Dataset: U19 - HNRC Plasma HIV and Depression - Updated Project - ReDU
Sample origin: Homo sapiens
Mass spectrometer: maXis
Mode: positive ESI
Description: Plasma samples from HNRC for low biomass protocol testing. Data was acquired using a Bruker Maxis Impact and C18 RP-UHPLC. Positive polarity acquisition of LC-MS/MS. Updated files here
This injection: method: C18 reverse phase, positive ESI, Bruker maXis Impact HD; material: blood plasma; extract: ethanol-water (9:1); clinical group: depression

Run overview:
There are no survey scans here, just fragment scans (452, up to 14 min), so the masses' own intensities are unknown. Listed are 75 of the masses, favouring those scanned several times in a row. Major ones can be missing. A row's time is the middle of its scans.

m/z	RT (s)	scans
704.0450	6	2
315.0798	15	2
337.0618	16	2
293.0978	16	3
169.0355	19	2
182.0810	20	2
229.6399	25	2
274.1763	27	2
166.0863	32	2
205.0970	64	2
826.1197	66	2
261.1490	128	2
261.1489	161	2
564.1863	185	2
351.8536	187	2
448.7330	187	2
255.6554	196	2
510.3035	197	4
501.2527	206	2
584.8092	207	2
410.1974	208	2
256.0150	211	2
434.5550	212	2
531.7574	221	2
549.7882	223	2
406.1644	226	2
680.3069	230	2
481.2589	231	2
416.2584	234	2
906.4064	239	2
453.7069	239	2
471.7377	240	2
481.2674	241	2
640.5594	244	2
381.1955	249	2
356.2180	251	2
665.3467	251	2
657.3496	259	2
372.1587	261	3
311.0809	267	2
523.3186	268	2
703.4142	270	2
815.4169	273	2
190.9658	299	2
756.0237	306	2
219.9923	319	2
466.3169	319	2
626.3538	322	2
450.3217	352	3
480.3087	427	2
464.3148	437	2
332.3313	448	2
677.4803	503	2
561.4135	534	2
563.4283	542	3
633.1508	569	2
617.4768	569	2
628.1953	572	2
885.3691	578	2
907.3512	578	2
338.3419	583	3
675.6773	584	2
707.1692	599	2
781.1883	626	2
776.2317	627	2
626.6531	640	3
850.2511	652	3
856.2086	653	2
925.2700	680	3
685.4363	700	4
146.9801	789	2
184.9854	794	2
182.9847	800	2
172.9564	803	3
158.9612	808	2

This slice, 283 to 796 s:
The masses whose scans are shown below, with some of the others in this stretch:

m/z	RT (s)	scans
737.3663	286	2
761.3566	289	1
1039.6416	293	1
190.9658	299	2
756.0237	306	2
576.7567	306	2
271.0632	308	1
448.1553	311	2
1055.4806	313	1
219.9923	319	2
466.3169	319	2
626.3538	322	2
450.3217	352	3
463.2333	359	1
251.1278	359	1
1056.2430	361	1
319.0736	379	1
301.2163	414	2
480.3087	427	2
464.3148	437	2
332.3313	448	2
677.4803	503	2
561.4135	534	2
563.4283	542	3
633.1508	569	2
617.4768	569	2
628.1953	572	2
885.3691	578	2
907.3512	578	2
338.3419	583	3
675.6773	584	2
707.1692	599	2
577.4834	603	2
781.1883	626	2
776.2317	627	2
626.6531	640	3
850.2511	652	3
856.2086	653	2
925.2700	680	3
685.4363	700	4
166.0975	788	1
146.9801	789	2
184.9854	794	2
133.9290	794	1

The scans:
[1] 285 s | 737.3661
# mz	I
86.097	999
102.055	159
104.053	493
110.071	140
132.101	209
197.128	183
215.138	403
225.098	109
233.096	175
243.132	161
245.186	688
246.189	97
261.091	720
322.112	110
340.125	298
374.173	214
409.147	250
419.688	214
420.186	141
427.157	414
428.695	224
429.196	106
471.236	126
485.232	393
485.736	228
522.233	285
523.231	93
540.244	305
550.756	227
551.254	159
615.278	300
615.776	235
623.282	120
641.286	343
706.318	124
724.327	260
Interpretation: Small ions: 110.071 C5H8N3+, 102.055 C4H8NO2+, 86.097 C5H12N+. Formula: undetermined. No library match.

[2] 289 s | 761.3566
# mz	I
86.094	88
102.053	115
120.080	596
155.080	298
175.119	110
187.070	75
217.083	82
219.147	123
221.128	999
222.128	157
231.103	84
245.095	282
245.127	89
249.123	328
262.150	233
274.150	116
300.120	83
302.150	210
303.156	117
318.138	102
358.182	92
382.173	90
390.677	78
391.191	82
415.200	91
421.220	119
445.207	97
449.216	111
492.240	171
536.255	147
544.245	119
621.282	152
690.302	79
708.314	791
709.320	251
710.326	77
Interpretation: Formula: undetermined. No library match.

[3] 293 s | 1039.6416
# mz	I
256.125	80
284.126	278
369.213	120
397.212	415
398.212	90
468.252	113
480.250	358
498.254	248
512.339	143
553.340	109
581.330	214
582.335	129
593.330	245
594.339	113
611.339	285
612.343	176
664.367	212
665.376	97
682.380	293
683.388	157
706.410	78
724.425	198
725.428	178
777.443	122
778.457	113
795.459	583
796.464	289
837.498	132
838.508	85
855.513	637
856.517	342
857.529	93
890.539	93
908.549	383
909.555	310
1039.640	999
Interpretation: Ion formula probably C49H87N10O14+.
Assigned peaks: 1039.640: C49H87N10O14+ (precursor) | 682.380: C35H56NO12+ | 256.125: C6H18N5O6+

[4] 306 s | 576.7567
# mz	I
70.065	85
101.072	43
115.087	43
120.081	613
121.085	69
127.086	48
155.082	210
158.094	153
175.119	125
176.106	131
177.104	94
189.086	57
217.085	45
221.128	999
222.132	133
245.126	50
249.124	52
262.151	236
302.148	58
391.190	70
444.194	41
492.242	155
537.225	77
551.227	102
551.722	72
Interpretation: Small ions: 155.082 C7H11N2O2+, 120.081 C8H10N+, 70.065 C4H8N+. Formula: undetermined. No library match.

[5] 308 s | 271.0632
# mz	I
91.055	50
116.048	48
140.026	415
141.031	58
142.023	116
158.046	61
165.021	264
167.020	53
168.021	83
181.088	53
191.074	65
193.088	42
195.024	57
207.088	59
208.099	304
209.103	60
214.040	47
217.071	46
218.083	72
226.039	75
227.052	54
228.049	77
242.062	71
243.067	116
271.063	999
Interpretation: Neutral losses: CO to 243.067. Candidate ion formulas, none certain: C15H12ClN2O+, score 0.21. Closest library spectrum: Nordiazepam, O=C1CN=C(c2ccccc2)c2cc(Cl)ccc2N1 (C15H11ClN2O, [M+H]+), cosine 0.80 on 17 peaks; too weak to name it.

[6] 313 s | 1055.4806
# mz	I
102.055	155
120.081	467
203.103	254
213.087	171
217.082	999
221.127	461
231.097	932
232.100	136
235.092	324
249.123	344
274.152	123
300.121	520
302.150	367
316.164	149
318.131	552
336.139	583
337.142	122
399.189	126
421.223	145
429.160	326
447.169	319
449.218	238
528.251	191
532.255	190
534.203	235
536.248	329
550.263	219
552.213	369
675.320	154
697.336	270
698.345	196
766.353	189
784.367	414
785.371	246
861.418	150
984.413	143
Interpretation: Small ions: 120.081 C8H10N+, 102.055 C4H8NO2+. Formula: undetermined. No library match.

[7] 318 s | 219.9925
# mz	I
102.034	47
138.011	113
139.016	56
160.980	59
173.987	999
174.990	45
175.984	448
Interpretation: C8H8Cl2NO2+; most likely C8H7Cl2NO2 as [M+H]+. No structure assigned.
Candidates for C8H7Cl2NO2 [M+H]+, with the chance of each: 2-(2,6-dichloroanilino)acetic acid, O=C(O)CNc1c(Cl)cccc1Cl: 0.19 | 2-(2,3-dichloroanilino)acetic acid, O=C(O)CNc1cccc(Cl)c1Cl: 0.06 | none of these: 0.75
Assigned peaks: 173.987: C7H6Cl2N+ loss of CH2O2 | 138.011: C7H5ClN+ loss of CH3ClO2 | 102.034: C7H4N+

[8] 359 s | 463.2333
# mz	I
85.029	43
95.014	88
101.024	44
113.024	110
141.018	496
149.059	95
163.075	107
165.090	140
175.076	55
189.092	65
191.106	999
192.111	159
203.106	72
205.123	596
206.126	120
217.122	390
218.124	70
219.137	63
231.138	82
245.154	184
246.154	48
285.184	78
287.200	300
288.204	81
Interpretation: The ion is C25H35O8+.
Assigned peaks: 287.200: C19H27O2+ | 285.184: C19H25O2+ | 245.154: C16H21O2+ | 231.138: C15H19O2+ | 219.137: C14H19O2+ | 217.122: C14H17O2+ | 205.123: C13H17O2+ | 203.106: C13H15O2+ | 191.106: C12H15O2+ | 165.090: C10H13O2+ | 163.075: C10H11O2+ | 149.059: C9H9O2+ | 141.018: C6H5O4+ | 113.024: C5H5O3+ | 101.024: C4H5O3+ | 85.029: C4H5O2+

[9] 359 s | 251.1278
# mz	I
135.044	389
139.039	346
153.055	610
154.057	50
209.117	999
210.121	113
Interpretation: C14H19O4+; most likely C14H18O4 as [M+H]+. No structure assigned.
Assigned peaks: 209.117: C12H17O3+ loss of C2H2O | 153.055: C8H9O3+ loss of C6H10O | 139.039: C7H7O3+ | 135.044: C8H7O2+

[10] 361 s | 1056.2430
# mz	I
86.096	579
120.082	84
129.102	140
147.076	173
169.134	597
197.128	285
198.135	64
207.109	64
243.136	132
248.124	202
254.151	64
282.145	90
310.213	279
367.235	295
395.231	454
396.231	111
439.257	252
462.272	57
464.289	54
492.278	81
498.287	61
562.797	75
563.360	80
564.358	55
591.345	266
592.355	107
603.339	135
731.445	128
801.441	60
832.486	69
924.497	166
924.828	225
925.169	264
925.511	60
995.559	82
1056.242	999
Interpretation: Small ions: 147.076 C5H11N2O3+, 129.102 C6H13N2O+, 86.096 C5H12N+. Formula: undetermined. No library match.

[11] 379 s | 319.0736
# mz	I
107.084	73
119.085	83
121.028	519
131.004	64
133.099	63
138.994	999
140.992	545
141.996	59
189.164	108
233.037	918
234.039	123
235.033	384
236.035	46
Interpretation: Putatively Fenofibric acid (C17H15ClO4, [M+H]+): CC(C)(Oc1ccc(C(=O)c2ccc(Cl)cc2)cc1)C(=O)O.
Assigned peaks: 233.037: C13H10ClO2+ (*Oc1ccc(C(=O)c2ccc(Cl)cc2)cc1) | 138.994: C7H4ClO+ (*C(=O)c1ccc(Cl)cc1) | 121.028: C7H5O2+

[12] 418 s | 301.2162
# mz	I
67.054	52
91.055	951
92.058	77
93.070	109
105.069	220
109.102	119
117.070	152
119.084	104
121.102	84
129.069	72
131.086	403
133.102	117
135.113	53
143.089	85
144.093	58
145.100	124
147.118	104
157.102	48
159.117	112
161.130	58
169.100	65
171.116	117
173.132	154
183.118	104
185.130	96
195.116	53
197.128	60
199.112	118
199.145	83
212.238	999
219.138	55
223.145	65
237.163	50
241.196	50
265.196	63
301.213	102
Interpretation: The ion is C20H29O2+.
Assigned peaks: 301.213: C20H29O2+ (precursor) | 265.196: C20H25+ loss of 2 H2O | 237.163: C18H21+ | 219.138: C14H19O2+ loss of C6H10 | 199.112: C14H15O+ | 173.132: C13H17+ | 171.116: C13H15+ | 169.100: C13H13+ | 159.117: C12H15+ | 157.102: C12H13+ | 145.100: C11H13+ | 131.086: C10H11+ | 129.069: C10H9+ | 117.070: C9H9+ | 109.102: C8H13+ | 105.069: C8H9+ | 93.070: C7H9+ | 91.055: C7H7+ | 67.054: C5H7+

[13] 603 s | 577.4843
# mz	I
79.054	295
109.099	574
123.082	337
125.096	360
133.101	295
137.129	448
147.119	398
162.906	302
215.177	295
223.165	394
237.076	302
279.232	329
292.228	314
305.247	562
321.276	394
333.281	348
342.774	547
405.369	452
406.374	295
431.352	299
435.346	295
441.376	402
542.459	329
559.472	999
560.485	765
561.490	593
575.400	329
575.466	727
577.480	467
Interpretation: Ion formula probably C36H65O5+. This scan alone may not settle the call.

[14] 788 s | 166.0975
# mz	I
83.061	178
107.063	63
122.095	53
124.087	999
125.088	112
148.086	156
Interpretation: C8H12N3O+; most likely C8H11N3O as [M+H]+. No structure assigned. This scan alone may not settle the call.
Assigned peaks: 148.086: C8H10N3+ loss of H2O | 124.087: C6H10N3+ loss of C2H2O | 83.061: C4H7N2+ loss of C4H5NO

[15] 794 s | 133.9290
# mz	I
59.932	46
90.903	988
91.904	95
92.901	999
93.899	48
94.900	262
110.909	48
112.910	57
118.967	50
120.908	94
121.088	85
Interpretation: Reads as inorganic or metal-containing ion.

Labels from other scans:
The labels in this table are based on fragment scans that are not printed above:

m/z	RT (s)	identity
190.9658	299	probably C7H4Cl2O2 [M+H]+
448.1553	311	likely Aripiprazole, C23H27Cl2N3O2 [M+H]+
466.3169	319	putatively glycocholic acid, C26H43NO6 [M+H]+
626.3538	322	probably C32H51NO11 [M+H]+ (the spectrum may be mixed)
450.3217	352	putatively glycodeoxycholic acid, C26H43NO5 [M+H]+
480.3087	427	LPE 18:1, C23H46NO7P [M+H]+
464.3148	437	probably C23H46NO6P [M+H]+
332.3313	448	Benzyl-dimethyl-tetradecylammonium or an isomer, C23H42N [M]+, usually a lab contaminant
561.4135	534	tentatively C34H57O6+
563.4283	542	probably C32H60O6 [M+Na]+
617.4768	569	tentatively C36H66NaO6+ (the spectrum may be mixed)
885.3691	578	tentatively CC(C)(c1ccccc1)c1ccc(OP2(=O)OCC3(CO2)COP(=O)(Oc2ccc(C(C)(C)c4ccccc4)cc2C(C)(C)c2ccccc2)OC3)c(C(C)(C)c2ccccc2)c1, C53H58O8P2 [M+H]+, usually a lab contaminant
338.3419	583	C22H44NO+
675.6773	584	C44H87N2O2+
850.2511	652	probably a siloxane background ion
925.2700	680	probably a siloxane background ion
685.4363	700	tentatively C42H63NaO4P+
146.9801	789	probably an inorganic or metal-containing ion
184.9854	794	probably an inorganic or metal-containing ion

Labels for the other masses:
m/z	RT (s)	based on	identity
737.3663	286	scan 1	unlabelled
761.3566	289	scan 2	unlabelled
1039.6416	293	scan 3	tentatively C49H87N10O14+
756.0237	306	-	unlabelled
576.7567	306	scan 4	unlabelled
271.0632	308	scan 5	unlabelled
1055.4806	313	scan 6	unlabelled
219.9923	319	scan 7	probably C8H7Cl2NO2 [M+H]+
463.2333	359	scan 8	C25H35O8+
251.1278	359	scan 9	probably C14H18O4 [M+H]+
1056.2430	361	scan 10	unlabelled
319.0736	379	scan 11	putatively Fenofibric acid, C17H15ClO4 [M+H]+
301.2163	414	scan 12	C20H29O2+
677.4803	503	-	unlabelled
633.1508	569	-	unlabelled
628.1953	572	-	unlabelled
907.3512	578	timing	probably [M+Na]+ of the molecule that gives 885.3691 (C53H58O8P2), usually a lab contaminant
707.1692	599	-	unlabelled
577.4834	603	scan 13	tentatively C36H65O5+
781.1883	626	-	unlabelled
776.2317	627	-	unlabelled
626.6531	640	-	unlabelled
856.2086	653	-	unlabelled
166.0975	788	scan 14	probably C8H11N3O [M+H]+
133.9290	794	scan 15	probably an inorganic or metal-containing ion

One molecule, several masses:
- At 578 s, 2 masses probably come from one molecule, tentatively CC(C)(c1ccccc1)c1ccc(OP2(=O)OCC3(CO2)COP(=O)(Oc2ccc(C(C)(C)c4ccccc4)cc2C(C)(C)c2ccccc2)OC3)c(C(C)(C)c2ccccc2)c1 (C53H58O8P2), usually a lab contaminant: 885.3691 [M+H]+ and 907.3512 [M+Na]+.